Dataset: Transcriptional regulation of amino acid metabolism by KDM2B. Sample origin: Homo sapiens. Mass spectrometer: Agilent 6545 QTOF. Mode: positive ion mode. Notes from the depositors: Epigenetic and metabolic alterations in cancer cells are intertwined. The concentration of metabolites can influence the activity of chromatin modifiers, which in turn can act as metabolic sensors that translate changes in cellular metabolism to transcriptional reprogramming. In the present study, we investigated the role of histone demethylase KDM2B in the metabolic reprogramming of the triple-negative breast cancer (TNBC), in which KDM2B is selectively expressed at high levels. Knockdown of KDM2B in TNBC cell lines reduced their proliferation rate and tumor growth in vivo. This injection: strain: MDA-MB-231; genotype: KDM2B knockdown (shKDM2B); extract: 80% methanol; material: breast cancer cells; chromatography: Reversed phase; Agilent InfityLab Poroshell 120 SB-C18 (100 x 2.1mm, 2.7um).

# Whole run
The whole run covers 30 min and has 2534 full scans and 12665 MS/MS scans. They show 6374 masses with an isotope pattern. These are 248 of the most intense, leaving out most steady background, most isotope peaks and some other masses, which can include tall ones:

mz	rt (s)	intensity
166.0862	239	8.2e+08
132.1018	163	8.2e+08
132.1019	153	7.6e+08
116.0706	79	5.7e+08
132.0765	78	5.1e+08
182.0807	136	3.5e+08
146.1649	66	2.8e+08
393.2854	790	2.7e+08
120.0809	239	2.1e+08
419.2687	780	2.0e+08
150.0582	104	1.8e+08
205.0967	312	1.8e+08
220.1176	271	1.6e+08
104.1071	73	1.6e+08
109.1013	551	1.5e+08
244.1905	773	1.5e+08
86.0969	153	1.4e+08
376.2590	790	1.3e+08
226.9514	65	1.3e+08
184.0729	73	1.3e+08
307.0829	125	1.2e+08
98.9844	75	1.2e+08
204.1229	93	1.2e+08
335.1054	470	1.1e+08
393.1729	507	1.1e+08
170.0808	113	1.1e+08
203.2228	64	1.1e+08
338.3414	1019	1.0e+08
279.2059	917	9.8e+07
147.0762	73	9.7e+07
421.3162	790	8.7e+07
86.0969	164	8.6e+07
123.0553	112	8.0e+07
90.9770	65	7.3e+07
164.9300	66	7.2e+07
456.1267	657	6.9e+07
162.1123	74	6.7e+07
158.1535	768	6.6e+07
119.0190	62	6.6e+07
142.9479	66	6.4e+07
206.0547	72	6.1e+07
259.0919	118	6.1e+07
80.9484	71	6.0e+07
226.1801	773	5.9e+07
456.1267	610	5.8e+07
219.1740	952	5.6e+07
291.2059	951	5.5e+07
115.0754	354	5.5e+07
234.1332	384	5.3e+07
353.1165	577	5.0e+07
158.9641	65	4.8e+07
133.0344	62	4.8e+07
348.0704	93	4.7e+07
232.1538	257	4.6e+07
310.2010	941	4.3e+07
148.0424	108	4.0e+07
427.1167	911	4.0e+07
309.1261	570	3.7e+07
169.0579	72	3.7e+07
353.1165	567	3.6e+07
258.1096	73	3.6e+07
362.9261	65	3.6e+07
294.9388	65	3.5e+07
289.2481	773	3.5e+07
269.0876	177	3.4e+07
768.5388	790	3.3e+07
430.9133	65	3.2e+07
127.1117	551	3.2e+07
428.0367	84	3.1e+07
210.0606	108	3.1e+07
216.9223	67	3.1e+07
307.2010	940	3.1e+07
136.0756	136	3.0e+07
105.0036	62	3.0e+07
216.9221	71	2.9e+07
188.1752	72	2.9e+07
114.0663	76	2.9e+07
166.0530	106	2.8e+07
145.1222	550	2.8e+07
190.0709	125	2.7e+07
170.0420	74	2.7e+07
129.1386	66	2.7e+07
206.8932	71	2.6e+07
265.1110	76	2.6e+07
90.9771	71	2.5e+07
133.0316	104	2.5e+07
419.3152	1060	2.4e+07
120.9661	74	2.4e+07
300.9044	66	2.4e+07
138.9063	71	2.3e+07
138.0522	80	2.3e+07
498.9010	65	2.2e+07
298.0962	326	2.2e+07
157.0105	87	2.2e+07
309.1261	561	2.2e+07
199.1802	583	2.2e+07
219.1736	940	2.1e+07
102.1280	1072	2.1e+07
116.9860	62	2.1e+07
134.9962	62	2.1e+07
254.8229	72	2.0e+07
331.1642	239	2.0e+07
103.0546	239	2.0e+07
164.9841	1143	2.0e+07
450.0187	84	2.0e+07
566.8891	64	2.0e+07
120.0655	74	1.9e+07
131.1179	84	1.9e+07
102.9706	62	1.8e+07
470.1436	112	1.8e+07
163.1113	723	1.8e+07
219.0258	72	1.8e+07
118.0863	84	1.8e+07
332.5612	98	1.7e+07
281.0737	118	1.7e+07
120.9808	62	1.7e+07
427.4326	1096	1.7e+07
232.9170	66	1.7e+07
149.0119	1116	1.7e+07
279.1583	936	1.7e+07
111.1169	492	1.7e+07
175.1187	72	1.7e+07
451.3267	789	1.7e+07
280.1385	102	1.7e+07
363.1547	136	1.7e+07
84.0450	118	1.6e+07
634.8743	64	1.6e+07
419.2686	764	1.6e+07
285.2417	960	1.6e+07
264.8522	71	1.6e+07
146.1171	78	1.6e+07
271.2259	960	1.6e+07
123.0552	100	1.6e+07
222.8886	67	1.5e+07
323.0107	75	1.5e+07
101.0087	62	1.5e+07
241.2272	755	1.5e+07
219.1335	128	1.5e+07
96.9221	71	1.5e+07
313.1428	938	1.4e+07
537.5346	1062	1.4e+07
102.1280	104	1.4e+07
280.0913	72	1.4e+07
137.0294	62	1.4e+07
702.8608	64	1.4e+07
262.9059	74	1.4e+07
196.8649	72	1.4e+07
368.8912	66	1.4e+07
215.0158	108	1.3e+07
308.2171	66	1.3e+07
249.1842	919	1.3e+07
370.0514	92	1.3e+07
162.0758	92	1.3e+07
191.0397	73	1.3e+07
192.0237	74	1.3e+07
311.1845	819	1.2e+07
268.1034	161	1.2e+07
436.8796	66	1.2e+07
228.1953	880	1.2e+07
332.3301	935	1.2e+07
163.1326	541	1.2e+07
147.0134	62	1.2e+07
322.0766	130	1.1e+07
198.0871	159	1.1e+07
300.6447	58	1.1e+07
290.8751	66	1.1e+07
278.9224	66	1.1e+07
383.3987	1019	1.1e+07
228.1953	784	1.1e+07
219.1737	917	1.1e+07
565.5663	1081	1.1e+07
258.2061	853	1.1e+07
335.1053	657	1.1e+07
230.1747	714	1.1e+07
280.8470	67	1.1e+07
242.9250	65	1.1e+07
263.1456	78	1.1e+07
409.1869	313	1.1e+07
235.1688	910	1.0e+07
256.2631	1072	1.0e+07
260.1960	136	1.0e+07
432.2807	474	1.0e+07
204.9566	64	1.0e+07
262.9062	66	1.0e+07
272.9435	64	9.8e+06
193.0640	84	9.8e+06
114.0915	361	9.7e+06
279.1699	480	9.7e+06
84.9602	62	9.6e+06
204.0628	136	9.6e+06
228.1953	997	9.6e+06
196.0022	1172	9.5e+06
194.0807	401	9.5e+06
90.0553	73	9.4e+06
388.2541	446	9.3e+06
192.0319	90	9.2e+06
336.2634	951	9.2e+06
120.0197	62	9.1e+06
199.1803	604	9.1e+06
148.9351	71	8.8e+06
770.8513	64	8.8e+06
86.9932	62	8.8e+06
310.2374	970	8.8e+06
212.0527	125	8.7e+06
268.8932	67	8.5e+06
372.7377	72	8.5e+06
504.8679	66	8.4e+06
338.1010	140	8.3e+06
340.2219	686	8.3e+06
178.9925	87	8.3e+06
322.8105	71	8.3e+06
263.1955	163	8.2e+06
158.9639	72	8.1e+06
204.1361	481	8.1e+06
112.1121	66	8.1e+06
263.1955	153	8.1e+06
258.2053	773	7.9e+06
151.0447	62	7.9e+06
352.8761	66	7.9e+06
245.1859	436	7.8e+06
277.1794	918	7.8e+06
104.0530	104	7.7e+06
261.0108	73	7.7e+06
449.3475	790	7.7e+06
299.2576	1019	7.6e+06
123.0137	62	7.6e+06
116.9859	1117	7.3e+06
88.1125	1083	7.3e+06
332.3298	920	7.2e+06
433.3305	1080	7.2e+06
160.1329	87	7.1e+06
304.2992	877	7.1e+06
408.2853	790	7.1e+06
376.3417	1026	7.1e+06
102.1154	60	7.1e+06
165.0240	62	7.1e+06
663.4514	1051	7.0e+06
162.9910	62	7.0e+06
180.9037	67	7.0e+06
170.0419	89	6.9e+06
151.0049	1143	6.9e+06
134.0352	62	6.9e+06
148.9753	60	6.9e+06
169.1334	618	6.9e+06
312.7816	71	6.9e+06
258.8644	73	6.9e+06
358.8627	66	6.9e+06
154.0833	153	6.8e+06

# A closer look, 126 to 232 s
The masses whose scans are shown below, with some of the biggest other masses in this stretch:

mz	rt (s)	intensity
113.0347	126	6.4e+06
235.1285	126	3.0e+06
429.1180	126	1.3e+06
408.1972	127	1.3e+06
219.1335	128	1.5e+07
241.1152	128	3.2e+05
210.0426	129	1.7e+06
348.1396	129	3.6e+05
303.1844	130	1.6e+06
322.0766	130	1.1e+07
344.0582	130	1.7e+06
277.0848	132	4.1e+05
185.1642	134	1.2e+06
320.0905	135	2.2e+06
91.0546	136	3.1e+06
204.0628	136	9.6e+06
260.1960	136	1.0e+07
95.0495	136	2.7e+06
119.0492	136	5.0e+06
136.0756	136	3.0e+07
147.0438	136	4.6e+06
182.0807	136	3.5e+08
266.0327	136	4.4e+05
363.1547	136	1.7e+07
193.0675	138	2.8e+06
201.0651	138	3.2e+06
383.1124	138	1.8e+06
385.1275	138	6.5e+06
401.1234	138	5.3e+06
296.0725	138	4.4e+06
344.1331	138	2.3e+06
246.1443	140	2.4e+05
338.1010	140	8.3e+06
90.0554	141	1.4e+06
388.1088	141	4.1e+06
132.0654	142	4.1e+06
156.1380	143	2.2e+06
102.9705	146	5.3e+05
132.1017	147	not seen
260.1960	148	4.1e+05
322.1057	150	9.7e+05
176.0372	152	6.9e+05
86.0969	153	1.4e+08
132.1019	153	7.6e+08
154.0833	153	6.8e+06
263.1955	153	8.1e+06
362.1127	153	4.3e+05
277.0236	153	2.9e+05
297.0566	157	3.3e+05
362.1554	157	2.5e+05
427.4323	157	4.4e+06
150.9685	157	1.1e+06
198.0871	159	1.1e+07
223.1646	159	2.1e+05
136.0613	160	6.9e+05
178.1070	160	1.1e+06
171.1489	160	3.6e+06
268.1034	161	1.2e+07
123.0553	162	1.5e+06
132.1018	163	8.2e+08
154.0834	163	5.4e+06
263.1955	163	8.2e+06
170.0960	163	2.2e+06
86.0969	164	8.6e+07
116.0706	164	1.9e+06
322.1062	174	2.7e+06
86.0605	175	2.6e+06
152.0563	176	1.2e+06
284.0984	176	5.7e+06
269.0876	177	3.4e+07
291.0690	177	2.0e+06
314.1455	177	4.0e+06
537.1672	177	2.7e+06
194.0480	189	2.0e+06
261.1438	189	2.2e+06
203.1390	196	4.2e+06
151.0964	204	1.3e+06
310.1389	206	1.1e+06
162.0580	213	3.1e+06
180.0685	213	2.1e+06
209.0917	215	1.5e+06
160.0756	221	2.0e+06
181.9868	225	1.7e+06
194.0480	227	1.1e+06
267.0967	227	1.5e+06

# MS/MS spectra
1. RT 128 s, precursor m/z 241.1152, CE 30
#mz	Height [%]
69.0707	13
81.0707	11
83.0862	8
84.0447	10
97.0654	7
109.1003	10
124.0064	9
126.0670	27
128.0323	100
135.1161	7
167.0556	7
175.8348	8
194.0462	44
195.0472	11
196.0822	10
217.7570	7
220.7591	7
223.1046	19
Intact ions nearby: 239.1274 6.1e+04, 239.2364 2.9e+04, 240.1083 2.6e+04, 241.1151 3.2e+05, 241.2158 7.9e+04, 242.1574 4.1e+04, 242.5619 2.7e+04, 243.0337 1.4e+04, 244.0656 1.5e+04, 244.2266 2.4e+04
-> C9H18N2NaO4+; most likely C9H18N2O4 as [M+Na]+. No structure assigned. (p = 0.93). Class: Carboxylic acids and derivatives. Another ion of the same compound would help confirm this.
Annotated peaks:
- 69.0707 = C5H9+ loss of C4H9N2NaO4
- 81.0707 = C6H9+ loss of C3H9N2NaO4
- 83.0862 = C6H11+ loss of C3H7N2NaO4
- 84.0447 = C4H6NO+ loss of C5H12NNaO3
- 97.0654 = C6H9O+ loss of C3H9N2NaO3
- 128.0323 = C3H7NNaO3+ loss of C6H11NO

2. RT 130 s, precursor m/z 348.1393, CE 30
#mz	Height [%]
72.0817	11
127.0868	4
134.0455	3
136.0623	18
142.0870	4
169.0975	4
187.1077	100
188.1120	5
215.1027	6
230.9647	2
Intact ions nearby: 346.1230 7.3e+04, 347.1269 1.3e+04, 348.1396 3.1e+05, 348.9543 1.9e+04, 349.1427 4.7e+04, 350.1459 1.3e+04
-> C13H22N3O8+; most likely C13H21N3O8 as [M+H]+. No structure assigned. (p = 0.99). Class: Polypeptides.
Annotated peaks:
- 72.0817 = C4H10N+
- 127.0868 = C6H11N2O+
- 142.0870 = C7H12NO2+
- 169.0975 = C8H13N2O2+ loss of C5H9NO6
- 187.1077 = C8H15N2O3+ loss of C5H7NO5
- 215.1027 = C9H15N2O4+ loss of C4H7NO4
Structure candidates for C13H21N3O8 [M+H]+, most likely first:
- Asp-Val-Asp, CC(C)C(NC(=O)C(N)CC(=O)O)C(=O)NC(CC(=O)O)C(=O)O: 44%
- other: 56%

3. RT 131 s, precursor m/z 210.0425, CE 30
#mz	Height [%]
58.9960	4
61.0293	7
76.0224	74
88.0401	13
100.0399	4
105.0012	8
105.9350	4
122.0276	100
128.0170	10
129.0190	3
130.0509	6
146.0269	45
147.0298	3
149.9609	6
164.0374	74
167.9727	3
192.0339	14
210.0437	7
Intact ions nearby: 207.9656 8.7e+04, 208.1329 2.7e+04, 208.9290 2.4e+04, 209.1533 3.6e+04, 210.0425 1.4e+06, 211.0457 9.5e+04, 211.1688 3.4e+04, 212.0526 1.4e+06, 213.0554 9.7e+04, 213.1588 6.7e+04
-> C6H12NO5S+; most likely C6H11NO5S as [M+H]+. No structure assigned. (p = 1.00). Class: Carboxylic acids and derivatives.
Annotated peaks:
- 61.0293 = C2H5O2+ loss of C4H7NO3S
- 76.0224 = C2H6NS+ loss of C4H6O5
- 88.0401 = C3H6NO2+ loss of C3H6O3S
- 105.0012 = C3H5O2S+ loss of C3H7NO3
- 122.0276 = C3H8NO2S+ loss of C3H4O3
- 128.0170 = C5H6NOS+
- 130.0509 = C5H8NO3+ loss of CH4O2S
- 146.0269 = C5H8NO2S+ loss of CH2O2 + H2O
- 164.0374 = C5H10NO3S+ loss of CH2O2
- 192.0339 = C6H10NO4S+ loss of H2O
- 210.0437 = C6H12NO5S+ (precursor)
Structure candidates for C6H11NO5S [M+H]+, most likely first:
- 2-(2,3-dihydroxypropanoylamino)-3-sulfanylpropanoic acid, O=C(NC(CS)C(=O)O)C(O)CO (in silico): 16%
- 2-amino-3-(2,3-dihydroxypropanoylsulfanyl)propanoic acid, NC(CSC(=O)C(O)CO)C(=O)O: 4%
- (2-amino-3-sulfanylpropanoyl) 2,3-dihydroxypropanoate, NC(CS)C(=O)OC(=O)C(O)CO: 4%
- other: 76%

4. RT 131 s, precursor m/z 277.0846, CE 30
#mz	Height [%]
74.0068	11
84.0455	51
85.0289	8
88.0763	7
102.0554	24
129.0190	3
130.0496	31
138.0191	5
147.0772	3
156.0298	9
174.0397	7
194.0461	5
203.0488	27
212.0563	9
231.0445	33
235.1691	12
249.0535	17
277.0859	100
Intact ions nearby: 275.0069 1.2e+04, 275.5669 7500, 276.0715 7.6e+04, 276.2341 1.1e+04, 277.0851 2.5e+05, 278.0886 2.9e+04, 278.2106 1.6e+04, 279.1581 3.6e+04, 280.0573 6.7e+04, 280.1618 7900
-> Ion formula C10H17N2O5S+; adduct and structure open. Another ion of the same compound would help confirm this. (p = 0.92).
Annotated peaks:
- 74.0068 = C2H4NS+
- 84.0455 = C4H6NO+ loss of C6H11NO4S
- 85.0289 = C4H5O2+ loss of C6H12N2O3S
- 88.0763 = C4H10NO+ loss of C6H7NO4S
- 102.0554 = C4H8NO2+ loss of C6H9NO3S
- 129.0190 = C5H5O4+ loss of C5H12N2OS
- 130.0496 = C5H8NO3+ loss of C5H9NO2S
- 138.0191 = C6H4NO3+
- 147.0772 = C5H11N2O3+ loss of C5H6O2S
- 156.0298 = C6H6NO4+ loss of C4H11NOS
- 174.0397 = C6H8NO5+ loss of C4H9NS
- 194.0461 = C9H8NO4+
- 203.0488 = C7H11N2O3S+ loss of C3H6O2
- 212.0563 = C9H10NO5+
- 231.0445 = C8H11N2O4S+ loss of C2H6O
- 277.0859 = C10H17N2O5S+ (precursor)

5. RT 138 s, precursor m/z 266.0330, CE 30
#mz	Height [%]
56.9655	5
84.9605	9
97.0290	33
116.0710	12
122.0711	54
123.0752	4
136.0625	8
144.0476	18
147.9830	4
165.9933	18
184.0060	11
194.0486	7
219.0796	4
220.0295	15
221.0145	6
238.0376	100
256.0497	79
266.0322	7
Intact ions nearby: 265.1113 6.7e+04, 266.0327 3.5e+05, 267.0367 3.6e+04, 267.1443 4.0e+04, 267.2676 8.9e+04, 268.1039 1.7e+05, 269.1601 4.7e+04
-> Reads as calcium adduct ion (CaC10H12NO5+). This scan alone may not settle the call. (p = 0.88)

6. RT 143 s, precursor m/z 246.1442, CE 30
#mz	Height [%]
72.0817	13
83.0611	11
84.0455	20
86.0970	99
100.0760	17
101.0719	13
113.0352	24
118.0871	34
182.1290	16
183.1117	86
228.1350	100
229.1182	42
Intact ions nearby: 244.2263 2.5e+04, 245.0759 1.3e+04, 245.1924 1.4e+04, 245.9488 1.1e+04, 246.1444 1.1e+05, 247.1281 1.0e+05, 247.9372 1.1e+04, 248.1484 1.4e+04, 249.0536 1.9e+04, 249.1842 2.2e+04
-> C10H20N3O4+; most likely C10H19N3O4 as [M+H]+. No structure assigned. (p = 0.96). Class: Carboxylic acids and derivatives.
Annotated peaks:
- 72.0817 = C4H10N+ loss of C6H10N2O4
- 83.0611 = C4H7N2+ loss of C6H13NO4
- 84.0455 = C4H6NO+ loss of C6H14N2O3
- 86.0970 = C5H12N+ loss of C5H8N2O4
- 100.0760 = C5H10NO+ loss of C5H10N2O3
- 101.0719 = C4H9N2O+ loss of C6H11NO3
- 113.0352 = C4H5N2O2+ loss of C6H15NO2
- 118.0871 = C5H12NO2+ loss of C5H8N2O2
- 182.1290 = C9H16N3O+ loss of CH2O2 + H2O
- 228.1350 = C10H18N3O3+ loss of H2O
- 229.1182 = C10H17N2O4+ loss of NH3
Structure candidates for C10H19N3O4 [M+H]+, most likely first:
- Glutaminyl-Valine, CC(C)C(NC(=O)C(N)CCC(N)=O)C(=O)O: 45%
- other: 55%

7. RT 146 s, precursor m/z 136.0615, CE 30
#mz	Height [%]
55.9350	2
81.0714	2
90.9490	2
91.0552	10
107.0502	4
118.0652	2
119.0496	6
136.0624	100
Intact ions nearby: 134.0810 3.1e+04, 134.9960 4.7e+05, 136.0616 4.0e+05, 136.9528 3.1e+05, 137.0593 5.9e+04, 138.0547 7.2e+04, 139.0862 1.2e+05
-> Ion formula C5H6N5+; adduct and structure open.

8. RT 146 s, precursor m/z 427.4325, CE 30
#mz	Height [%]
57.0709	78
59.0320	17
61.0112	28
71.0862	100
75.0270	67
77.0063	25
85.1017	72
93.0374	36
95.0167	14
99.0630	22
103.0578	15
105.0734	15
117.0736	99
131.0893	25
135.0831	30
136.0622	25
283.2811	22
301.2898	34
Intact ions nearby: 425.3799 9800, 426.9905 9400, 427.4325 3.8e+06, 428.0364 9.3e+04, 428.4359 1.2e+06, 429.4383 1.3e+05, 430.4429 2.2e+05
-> Low-mass fragments fit 136.0622 C5H6N5+, 85.1017 C6H13+, 71.0862 C5H11+. Possible markers: 136.0622 (protonated adenine). Formula: undetermined. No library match.

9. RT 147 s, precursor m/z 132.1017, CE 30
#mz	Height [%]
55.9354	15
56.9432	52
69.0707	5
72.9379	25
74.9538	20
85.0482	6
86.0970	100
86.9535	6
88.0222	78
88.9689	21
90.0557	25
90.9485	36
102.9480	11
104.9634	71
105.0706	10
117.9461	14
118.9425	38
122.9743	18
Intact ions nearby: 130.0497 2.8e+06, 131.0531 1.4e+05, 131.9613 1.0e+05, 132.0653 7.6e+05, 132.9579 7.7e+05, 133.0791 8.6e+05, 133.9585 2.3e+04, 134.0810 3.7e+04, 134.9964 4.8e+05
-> Ion formula C6H14NO2+; adduct and structure open. Some main peaks are unassigned, so the spectrum may be mixed.

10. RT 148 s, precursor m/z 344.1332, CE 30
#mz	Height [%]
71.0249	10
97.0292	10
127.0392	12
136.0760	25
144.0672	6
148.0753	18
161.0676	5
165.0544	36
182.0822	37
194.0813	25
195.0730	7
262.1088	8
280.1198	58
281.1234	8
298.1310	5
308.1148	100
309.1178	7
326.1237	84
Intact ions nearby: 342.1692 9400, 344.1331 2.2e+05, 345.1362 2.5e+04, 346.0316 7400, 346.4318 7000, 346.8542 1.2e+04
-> C15H22NO8+; most likely C15H21NO8 as [M+H]+. No structure assigned. (p = 0.98). Class: Carboxylic acids and derivatives.
Annotated peaks:
- 97.0292 = C5H5O2+
- 127.0392 = C6H7O3+
- 136.0760 = C8H10NO+
- 148.0753 = C9H10NO+ loss of C6H12O7
- 165.0544 = C9H9O3+ loss of C6H13NO5
- 182.0822 = C9H12NO3+ loss of C6H10O5
- 194.0813 = C10H12NO3+ loss of C5H10O5
- 262.1088 = C14H16NO4+
- 280.1198 = C14H18NO5+ loss of CH2O2 + H2O
- 308.1148 = C15H18NO6+ loss of 2 H2O
- 326.1237 = C15H20NO7+ loss of H2O
Structure candidates for C15H21NO8 [M+H]+, most likely first:
- N-(1-deoxy-fructopyranos-1-yl)-tyrosine betaine, O=C(O)C(Cc1ccc(O)cc1)NCC1(O)OCC(O)C(O)C1O: 15%
- N-Fructosyl tyrosine, O=C(O)C(Cc1ccc(O)cc1)NCC1(O)OC(CO)C(O)C1O: 11%
- O=C(O)C(Cc1ccc(O)cc1)NCC(=O)C(O)C(O)C(O)CO: 3%
- other: 71%

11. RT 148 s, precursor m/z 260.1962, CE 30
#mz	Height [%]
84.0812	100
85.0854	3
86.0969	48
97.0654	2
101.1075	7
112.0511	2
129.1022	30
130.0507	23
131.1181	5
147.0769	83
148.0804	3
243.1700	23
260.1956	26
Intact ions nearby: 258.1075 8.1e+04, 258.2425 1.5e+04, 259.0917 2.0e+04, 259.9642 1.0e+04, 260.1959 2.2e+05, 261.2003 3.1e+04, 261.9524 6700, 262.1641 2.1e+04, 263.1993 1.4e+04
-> C12H26N3O3+; most likely C12H25N3O3 as [M+H]+. No structure assigned. (p = 0.98). Class: Carboxylic acids and derivatives.
Annotated peaks:
- 84.0812 = C5H10N+ loss of C7H16N2O3
- 86.0969 = C5H12N+ loss of C7H14N2O3
- 101.1075 = C5H13N2+ loss of C7H13NO3
- 129.1022 = C6H13N2O+ loss of C6H13NO2
- 130.0507 = C5H8NO3+ loss of C7H18N2
- 131.1181 = C6H15N2O+ loss of C6H11NO2
- 147.0769 = C5H11N2O3+ loss of C7H15N
- 260.1956 = C12H26N3O3+ (precursor)
Structure candidates for C12H25N3O3 [M+H]+, most likely first:
- Lysyl-Isoleucine, CCC(C)C(NC(=O)C(N)CCCCN)C(=O)O: 9%
- isoleucyl-lysine, CCC(C)C(N)C(=O)NC(CCCCN)C(=O)O: 5%
- H-Lys-Leu-OH, CC(C)CC(NC(=O)C(N)CCCCN)C(=O)O: 5%
- 6-amino-2-(2-aminohexanoylamino)hexanoic acid, CCCCC(N)C(=O)NC(CCCCN)C(=O)O: 3%
- other: 78%

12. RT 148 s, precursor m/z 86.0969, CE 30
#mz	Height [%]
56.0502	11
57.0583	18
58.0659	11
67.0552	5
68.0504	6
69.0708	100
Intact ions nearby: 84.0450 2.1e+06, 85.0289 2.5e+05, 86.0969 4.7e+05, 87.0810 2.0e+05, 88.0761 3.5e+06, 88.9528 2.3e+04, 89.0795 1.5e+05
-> Neutral losses: NH3 to 69.0708, C2H4 to 58.0659. Low-mass fragments fit 56.0502 C3H6N+. Formula: undetermined. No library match.

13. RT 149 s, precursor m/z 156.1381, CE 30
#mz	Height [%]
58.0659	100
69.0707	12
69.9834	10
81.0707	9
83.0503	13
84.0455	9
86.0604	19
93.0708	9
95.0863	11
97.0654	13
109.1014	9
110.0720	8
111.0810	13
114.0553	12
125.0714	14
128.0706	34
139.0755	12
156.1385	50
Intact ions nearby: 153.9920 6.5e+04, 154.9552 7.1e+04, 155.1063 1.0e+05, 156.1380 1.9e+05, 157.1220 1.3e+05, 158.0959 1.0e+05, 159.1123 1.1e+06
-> C9H18NO+; most likely C9H17NO as [M+H]+. No structure assigned. (p = 0.77).
Annotated peaks:
- 58.0659 = C3H8N+ loss of C6H10O
- 69.0707 = C5H9+ loss of C4H9NO
- 81.0707 = C6H9+ loss of C3H9NO
- 83.0503 = C5H7O+ loss of C4H11N
- 84.0455 = C4H6NO+ loss of C5H12
- 86.0604 = C4H8NO+ loss of C5H10
- 93.0708 = C7H9+
- 95.0863 = C7H11+ loss of C2H7NO
- 97.0654 = C6H9O+ loss of C3H9N
- 109.1014 = C8H13+ loss of CH5NO
- 111.0810 = C7H11O+ loss of C2H7N
- 156.1385 = C9H18NO+ (precursor)

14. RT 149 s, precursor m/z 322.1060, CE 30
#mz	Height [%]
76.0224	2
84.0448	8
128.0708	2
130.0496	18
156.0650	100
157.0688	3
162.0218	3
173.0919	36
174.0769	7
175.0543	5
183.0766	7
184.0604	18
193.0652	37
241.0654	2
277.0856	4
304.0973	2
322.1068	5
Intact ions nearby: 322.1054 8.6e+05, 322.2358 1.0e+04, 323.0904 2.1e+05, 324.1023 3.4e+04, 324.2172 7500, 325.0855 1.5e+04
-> C11H20N3O6S+; most likely C11H19N3O6S as [M+H]+. No structure assigned. (p = 1.00). Class: Carboxylic acids and derivatives.
Annotated peaks:
- 84.0448 = C4H6NO+
- 130.0496 = C5H8NO3+ loss of C6H12N2O3S
- 173.0919 = C7H13N2O3+ loss of C4H7NO3S
- 174.0769 = C7H12NO4+ loss of C4H8N2O2S
- 175.0543 = C6H11N2O2S+ loss of C5H9NO4
- 183.0766 = C8H11N2O3+ loss of C3H9NO3S
- 184.0604 = C8H10NO4+ loss of C3H10N2O2S
- 193.0652 = C6H13N2O3S+ loss of C5H7NO3
- 322.1068 = C11H20N3O6S+ (precursor)
Structure candidates for C11H19N3O6S [M+H]+, most likely first:
- CC(NC(CCC(N)=O)C(=O)O)C(=O)NC(CS)C(=O)O (in silico): 19%
- other: 81%

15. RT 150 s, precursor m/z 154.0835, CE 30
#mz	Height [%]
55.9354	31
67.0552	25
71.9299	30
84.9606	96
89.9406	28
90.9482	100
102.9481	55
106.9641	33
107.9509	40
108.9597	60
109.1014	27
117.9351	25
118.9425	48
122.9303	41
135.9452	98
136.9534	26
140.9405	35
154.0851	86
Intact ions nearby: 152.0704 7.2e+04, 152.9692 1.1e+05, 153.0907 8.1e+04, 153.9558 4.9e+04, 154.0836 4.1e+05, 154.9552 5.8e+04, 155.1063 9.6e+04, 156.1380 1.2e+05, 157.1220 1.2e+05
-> Ion formula C6H13NNaO2+; adduct and structure open. Another ion of the same compound would help confirm this. Some main peaks are unassigned, so the spectrum may be mixed.

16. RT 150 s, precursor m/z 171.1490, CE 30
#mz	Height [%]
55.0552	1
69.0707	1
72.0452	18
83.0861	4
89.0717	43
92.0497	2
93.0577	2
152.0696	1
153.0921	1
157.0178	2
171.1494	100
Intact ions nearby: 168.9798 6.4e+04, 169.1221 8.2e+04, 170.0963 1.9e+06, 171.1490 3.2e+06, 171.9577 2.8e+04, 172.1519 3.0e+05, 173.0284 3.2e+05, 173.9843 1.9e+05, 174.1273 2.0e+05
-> Tentatively 3-Cyclohexyl-1,1-dimethylurea, CN(C)C(=O)NC1CCCCC1 (C9H18N2O, [M+H]+). (p = 0.65).
Annotated peaks:
- 72.0452 = C3H6NO+ loss of C6H13N
- 83.0861 = C6H11+ loss of C3H8N2O
- 89.0717 = C3H9N2O+ loss of C6H10
- 171.1494 = C9H19N2O+ (precursor)
Structure candidates for C9H18N2O [M+H]+, most likely first:
- 3-Cyclohexyl-1,1-dimethylurea, CN(C)C(=O)NC1CCCCC1: 65%
- other: 35%

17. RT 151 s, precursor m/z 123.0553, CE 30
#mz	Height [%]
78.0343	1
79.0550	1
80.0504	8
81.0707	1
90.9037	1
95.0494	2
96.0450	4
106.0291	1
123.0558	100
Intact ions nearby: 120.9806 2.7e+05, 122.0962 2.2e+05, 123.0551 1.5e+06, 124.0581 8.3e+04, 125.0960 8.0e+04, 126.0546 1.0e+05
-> Likely Nicotinamide, NC(=O)c1cccnc1 or a close isomer (C6H6N2O, [M+H]+). (p = 0.72). Class: Pyridines and derivatives.
Annotated peaks:
- 78.0343 = C5H4N+ loss of CH3NO
- 80.0504 = C5H6N+ loss of HNCO
- 96.0450 = C5H6NO+ loss of HCN
- 106.0291 = C6H4NO+ loss of NH3
- 123.0558 = C6H7N2O+ (precursor)
Structure candidates for C6H6N2O [M+H]+, most likely first:
- Nicotinamide, NC(=O)c1cccnc1: 44%
- Isonicotinamide, NC(=O)c1ccncc1: 5%
- other: 51%

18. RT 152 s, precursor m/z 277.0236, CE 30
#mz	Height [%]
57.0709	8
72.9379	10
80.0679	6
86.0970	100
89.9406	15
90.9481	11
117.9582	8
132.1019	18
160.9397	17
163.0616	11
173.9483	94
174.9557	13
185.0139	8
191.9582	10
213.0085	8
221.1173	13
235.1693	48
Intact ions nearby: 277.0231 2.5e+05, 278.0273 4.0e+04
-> Reads as iron adduct ion (FeC9H14N2O3Na+). This scan alone may not settle the call. (p = 0.87)

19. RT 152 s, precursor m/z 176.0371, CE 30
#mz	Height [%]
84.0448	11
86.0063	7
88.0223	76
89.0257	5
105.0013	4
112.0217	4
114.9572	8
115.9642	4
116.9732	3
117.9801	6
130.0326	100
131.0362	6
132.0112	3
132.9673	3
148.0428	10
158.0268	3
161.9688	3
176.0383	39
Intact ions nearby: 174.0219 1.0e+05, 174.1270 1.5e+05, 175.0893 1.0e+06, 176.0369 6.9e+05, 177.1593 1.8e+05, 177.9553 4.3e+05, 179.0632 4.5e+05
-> Ion formula C6H10NO3S+; adduct and structure open. Possibly formed in the source. (p = 0.97).
Annotated peaks:
- 84.0448 = C4H6NO+ loss of C2H4O2S
- 86.0063 = C3H4NS+ loss of C3H6O3
- 88.0223 = C3H6NS+ loss of C3H4O3
- 105.0013 = C3H5O2S+ loss of C3H5NO
- 112.0217 = C5H6NS+ loss of CH2O2 + H2O
- 130.0326 = C5H8NOS+ loss of CH2O2
- 148.0428 = C5H10NO2S+ loss of CO
- 176.0383 = C6H10NO3S+ (precursor)

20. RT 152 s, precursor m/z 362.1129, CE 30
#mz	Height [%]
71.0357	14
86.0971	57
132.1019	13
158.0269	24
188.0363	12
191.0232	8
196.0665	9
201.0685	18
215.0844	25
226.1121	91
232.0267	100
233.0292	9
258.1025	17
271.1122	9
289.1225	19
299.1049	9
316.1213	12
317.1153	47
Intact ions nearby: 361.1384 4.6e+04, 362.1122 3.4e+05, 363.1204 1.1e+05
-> Low-mass fragments fit 86.0971 C5H12N+. Possible markers: 86.0971 (leucine or isoleucine immonium). Formula: undetermined. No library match.

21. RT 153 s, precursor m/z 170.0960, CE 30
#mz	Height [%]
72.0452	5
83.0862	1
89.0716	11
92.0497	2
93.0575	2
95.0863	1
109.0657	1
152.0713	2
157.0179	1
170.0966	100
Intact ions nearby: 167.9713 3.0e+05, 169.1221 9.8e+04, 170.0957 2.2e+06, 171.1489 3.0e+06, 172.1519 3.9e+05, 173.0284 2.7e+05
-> Ion formula C12H12N+; adduct and structure open.

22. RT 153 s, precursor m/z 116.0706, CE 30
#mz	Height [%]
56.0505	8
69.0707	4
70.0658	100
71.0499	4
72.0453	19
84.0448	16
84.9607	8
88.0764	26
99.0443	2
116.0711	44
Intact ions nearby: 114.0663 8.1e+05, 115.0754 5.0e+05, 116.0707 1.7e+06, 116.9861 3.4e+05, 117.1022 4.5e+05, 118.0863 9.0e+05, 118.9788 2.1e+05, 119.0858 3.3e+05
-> C5H10NO2+; most likely C5H9NO2 as [M+H]+. No structure assigned. (p = 0.77).
Annotated peaks:
- 56.0505 = C3H6N+ loss of C2H4O2
- 70.0658 = C4H8N+ loss of CH2O2
- 71.0499 = C4H7O+ loss of CH3NO
- 72.0453 = C3H6NO+ loss of C2H4O
- 84.0448 = C4H6NO+ loss of CH4O
- 88.0764 = C4H10NO+ loss of CO
- 116.0711 = C5H10NO2+ (precursor)

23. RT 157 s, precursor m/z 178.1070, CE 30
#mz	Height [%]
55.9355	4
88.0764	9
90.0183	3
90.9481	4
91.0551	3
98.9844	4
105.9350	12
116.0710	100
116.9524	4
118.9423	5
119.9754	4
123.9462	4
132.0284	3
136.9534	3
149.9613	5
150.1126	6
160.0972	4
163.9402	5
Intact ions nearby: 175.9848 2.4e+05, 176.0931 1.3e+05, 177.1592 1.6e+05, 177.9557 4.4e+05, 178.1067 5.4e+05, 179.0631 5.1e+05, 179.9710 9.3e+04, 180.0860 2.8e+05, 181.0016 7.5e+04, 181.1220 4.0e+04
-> Ion formula C7H16NO4+; adduct and structure open. Possibly formed in the source. (p = 0.95).
Annotated peaks:
- 88.0764 = C4H10NO+ loss of C3H6O3
- 116.0710 = C5H10NO2+ loss of C2H6O2
- 150.1126 = C6H16NO3+ loss of CO
- 160.0972 = C7H14NO3+ loss of H2O

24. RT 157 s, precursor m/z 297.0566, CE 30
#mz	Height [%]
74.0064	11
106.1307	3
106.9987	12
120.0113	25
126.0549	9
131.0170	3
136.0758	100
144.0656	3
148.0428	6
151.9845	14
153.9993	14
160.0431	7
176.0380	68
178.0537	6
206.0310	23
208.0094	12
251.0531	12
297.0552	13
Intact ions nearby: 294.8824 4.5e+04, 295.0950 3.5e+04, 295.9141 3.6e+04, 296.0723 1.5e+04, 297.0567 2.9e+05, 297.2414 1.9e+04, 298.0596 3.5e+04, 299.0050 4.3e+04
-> C9H17N2O5S2+; most likely C9H16N2O5S2 as [M+H]+. No structure assigned. (p = 0.95). Class: Carboxylic acids and derivatives.
Annotated peaks:
- 74.0064 = C2H4NS+
- 120.0113 = C3H6NO2S+ loss of C6H11NO3S
- 126.0549 = C6H8NO2+ loss of C3H9NO3S2
- 136.0758 = C8H10NO+
- 148.0428 = C5H10NO2S+ loss of C4H7NO3S
- 151.9845 = C3H6NO2S2+ loss of C6H11NO3
- 153.9993 = C3H8NO2S2+ loss of C6H9NO3
- 160.0431 = C6H10NO2S+ loss of C3H7NO3S
- 176.0380 = C6H10NO3S+ loss of C3H7NO2S
- 178.0537 = C6H12NO3S+ loss of C3H5NO2S
- 206.0310 = C7H12NO2S2+ loss of C2H5NO3
- 208.0094 = C6H10NO3S2+ loss of C3H7NO2
- 251.0531 = C8H15N2O3S2+ loss of CH2O2
- 297.0552 = C9H17N2O5S2+ (precursor)

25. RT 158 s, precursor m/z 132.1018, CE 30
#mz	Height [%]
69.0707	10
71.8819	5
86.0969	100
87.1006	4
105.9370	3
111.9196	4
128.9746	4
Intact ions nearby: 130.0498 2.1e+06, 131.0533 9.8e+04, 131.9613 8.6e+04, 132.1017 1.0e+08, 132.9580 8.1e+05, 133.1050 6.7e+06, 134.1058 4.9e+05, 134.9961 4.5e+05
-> Appears at about the same time as scan 15, and the two masses fit one molecule, C6H13NO2, as [M+Na]+ there and [M+H]+ here. The ion is then C6H14NO2+.
Annotated peaks:
- 69.0707 = C5H9+ loss of CH5NO2
- 86.0969 = C5H12N+ loss of CH2O2

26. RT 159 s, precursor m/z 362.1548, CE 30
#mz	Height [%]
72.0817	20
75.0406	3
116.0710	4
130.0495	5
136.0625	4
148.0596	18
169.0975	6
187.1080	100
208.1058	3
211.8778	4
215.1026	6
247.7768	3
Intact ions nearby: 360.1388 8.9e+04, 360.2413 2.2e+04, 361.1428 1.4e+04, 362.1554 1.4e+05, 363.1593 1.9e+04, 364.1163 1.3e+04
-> C14H24N3O8+; most likely C14H23N3O8 as [M+H]+. No structure assigned. (p = 0.98). Class: Polypeptides.
Annotated peaks:
- 72.0817 = C4H10N+
- 130.0495 = C5H8NO3+
- 169.0975 = C8H13N2O2+ loss of C6H11NO6
- 187.1080 = C8H15N2O3+ loss of C6H9NO5
- 215.1026 = C9H15N2O4+ loss of C5H9NO4
Structure candidates for C14H23N3O8 [M+H]+, most likely first:
- Asp-Val-Glu, CC(C)C(NC(=O)C(N)CC(=O)O)C(=O)NC(CCC(=O)O)C(=O)O: 11%
- Val-Asp-Glu, CC(C)C(N)C(=O)NC(CC(=O)O)C(=O)NC(CCC(=O)O)C(=O)O: 5%
- other: 84%

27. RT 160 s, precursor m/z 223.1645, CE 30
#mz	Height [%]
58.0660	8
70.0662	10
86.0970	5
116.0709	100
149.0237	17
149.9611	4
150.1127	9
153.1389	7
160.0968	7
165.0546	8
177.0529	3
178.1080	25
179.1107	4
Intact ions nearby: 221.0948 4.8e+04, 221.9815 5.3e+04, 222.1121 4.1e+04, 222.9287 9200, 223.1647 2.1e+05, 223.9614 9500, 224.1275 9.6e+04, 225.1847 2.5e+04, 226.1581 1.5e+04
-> C9H23N2O4+; most likely C9H19NO4 as [M+NH4]+. No structure assigned. (p = 0.92).
Annotated peaks:
- 58.0660 = C3H8N+ loss of C6H15NO4
- 70.0662 = C4H8N+
- 86.0970 = C5H12N+ loss of C4H11NO4
- 116.0709 = C5H10NO2+
- 150.1127 = C6H16NO3+ loss of C3H7NO
- 160.0968 = C7H14NO3+
- 178.1080 = C7H16NO4+ loss of C2H7N
Structure candidates for C9H19NO4 [M+NH4]+, most likely first:
- CCOCCOCCOC(=O)N(C)C (in silico): 14%
- other: 86%

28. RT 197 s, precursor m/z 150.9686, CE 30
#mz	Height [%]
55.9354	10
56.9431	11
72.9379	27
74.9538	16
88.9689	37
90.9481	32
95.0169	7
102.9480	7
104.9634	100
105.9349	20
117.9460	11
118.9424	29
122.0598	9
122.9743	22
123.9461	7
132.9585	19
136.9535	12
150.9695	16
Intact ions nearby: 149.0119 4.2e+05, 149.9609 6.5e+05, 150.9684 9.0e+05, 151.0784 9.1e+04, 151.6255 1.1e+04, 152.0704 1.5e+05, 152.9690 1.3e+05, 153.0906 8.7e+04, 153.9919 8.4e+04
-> Likely inorganic or metal-containing ion. (p = 0.80)

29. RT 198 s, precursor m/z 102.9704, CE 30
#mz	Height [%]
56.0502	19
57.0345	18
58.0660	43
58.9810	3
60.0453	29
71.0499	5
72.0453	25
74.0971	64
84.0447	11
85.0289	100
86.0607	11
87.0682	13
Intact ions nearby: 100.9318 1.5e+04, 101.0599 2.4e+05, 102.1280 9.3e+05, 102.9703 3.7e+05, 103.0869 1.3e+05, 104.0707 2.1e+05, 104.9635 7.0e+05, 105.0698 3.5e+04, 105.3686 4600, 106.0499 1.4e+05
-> Formula: undetermined. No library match.

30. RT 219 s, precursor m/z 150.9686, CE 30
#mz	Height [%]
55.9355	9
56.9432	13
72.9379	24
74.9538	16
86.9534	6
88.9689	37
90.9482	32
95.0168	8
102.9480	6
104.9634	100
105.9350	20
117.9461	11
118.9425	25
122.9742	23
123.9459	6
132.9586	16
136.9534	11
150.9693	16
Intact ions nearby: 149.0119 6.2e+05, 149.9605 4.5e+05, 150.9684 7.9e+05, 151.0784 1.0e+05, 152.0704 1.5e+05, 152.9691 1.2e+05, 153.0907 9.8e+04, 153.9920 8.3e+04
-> Likely inorganic or metal-containing ion. (p = 0.80)

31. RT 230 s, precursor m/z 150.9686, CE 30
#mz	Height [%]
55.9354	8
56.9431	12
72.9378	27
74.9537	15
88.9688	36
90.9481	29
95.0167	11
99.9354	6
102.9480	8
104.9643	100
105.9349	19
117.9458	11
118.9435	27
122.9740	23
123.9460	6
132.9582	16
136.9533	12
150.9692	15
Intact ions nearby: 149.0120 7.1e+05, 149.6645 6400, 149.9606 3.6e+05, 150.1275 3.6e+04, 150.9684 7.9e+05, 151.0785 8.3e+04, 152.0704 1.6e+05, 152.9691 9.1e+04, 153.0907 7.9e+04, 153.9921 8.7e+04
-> Likely inorganic or metal-containing ion. (p = 0.80)

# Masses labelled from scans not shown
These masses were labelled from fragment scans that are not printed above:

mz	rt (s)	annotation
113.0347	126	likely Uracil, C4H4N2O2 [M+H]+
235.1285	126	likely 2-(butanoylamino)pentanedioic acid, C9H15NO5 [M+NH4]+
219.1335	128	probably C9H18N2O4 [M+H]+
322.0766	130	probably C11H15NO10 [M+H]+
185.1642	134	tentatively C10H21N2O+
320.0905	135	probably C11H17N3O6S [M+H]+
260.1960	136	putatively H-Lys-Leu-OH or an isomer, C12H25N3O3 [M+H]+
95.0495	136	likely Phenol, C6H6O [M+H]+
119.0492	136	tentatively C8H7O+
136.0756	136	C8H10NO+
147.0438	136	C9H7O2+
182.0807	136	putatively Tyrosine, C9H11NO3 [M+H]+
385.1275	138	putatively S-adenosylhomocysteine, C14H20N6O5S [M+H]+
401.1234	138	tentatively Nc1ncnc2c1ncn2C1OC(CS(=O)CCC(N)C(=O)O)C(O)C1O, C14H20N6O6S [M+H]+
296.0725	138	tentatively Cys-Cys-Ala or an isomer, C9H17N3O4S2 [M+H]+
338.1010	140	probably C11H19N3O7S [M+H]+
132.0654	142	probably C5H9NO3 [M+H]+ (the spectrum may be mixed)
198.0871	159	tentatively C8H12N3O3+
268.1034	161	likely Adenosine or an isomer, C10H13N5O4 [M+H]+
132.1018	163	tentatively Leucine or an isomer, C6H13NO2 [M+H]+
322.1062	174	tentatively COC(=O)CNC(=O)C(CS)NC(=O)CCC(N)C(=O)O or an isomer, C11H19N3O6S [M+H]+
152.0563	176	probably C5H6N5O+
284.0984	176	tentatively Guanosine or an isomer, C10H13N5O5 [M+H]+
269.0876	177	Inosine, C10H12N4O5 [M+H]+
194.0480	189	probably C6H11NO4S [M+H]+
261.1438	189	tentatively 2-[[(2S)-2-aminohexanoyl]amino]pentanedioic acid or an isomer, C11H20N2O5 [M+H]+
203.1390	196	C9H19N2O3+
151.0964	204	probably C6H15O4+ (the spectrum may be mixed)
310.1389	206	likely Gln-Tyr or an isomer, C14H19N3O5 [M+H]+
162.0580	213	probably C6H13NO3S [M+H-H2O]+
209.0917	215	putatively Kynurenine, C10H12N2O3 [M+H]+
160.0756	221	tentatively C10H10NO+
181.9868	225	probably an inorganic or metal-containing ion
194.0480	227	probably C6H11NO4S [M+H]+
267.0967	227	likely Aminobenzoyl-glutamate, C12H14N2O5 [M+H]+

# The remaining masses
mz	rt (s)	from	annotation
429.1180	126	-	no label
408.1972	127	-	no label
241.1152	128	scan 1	probably C9H18N2O4 [M+Na]+
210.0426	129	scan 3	probably C6H11NO5S [M+H]+
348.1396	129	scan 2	probably C13H21N3O8 [M+H]+
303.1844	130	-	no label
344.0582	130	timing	probably [M+Na]+ of the molecule that gives 322.0766 (C11H15NO10)
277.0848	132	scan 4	probably C10H17N2O5S+
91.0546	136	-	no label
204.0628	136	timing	probably [M+Na]+ of the molecule that gives 182.0807 (putatively Tyrosine)
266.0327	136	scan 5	probably a calcium adduct ion
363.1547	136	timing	probably [2M+H]+ of the molecule that gives 182.0807 (putatively Tyrosine)
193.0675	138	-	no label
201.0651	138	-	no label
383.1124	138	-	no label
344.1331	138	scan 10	probably C15H21NO8 [M+H]+
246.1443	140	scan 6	probably C10H19N3O4 [M+H]+
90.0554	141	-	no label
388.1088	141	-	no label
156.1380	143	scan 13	probably C9H17NO [M+H]+
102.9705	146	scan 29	no label
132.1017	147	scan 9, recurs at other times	probably C6H14NO2+ (the spectrum may be mixed) (not in the survey scan, so doubtful) (perhaps background, or a peak's tail)
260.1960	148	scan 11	probably C12H25N3O3 [M+H]+
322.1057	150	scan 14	probably C11H19N3O6S [M+H]+
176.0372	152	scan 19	C6H10NO3S+
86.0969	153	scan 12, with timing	probably an in-source fragment of the molecule that gives 132.1019 (C6H13NO2)
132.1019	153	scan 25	C6H14NO2+, which with 154.0833, 263.1955 and 86.0969 fits [M+H]+ of C6H13NO2
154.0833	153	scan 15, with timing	probably [M+Na]+ of the molecule that gives 132.1019 (C6H13NO2)
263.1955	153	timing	probably [2M+H]+ of the molecule that gives 132.1019 (C6H13NO2)
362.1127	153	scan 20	no label
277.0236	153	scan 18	probably an iron adduct ion
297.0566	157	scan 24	probably C9H16N2O5S2 [M+H]+
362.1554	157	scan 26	probably C14H23N3O8 [M+H]+
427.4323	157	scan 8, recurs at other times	no label (perhaps background, or a peak's tail)
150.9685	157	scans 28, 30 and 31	probably an inorganic or metal-containing ion
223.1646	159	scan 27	probably C9H19NO4 [M+NH4]+
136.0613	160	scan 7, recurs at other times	probably C5H6N5+ (perhaps background, or a peak's tail)
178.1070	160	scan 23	probably C7H16NO4+
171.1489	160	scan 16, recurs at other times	tentatively 3-Cyclohexyl-1,1-dimethylurea, C9H18N2O [M+H]+ (perhaps background, or a peak's tail)
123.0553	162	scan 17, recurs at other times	likely Nicotinamide or an isomer, C6H6N2O [M+H]+ (perhaps background, or a peak's tail)
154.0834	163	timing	probably [M+Na]+ of the molecule that gives 132.1018 (tentatively Leucine or an isomer)
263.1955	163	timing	probably [2M+H]+ of the molecule that gives 132.1018 (tentatively Leucine or an isomer)
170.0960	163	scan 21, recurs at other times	probably C12H12N+ (perhaps background, or a peak's tail)
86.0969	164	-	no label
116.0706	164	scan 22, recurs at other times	probably C5H9NO2 [M+H]+ (perhaps background, or a peak's tail)
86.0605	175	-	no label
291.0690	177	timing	probably [M+Na]+ of the molecule that gives 269.0876 (Inosine)
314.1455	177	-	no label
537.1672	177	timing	probably [2M+H]+ of the molecule that gives 269.0876 (Inosine)
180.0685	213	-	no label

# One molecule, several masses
- At 130 s, 2 masses probably come from one molecule, C11H15NO10: 322.0766 [M+H]+ and 344.0582 [M+Na]+.
- At 136 s, 3 masses probably come from one molecule, putatively Tyrosine (C9H11NO3): 182.0807 [M+H]+, 204.0628 [M+Na]+ and 363.1547 [2M+H]+.
- At 153 s, 4 masses probably come from one molecule, C6H13NO2: 132.1019 [M+H]+, 154.0833 [M+Na]+, 263.1955 [2M+H]+ and 86.0969 fragment.
- At 163 s, 3 masses probably come from one molecule, tentatively Leucine or an isomer (C6H13NO2): 132.1018 [M+H]+, 154.0834 [M+Na]+ and 263.1955 [2M+H]+.
- At 177 s, 3 masses probably come from one molecule, Inosine (C10H12N4O5): 269.0876 [M+H]+, 291.0690 [M+Na]+ and 537.1672 [2M+H]+.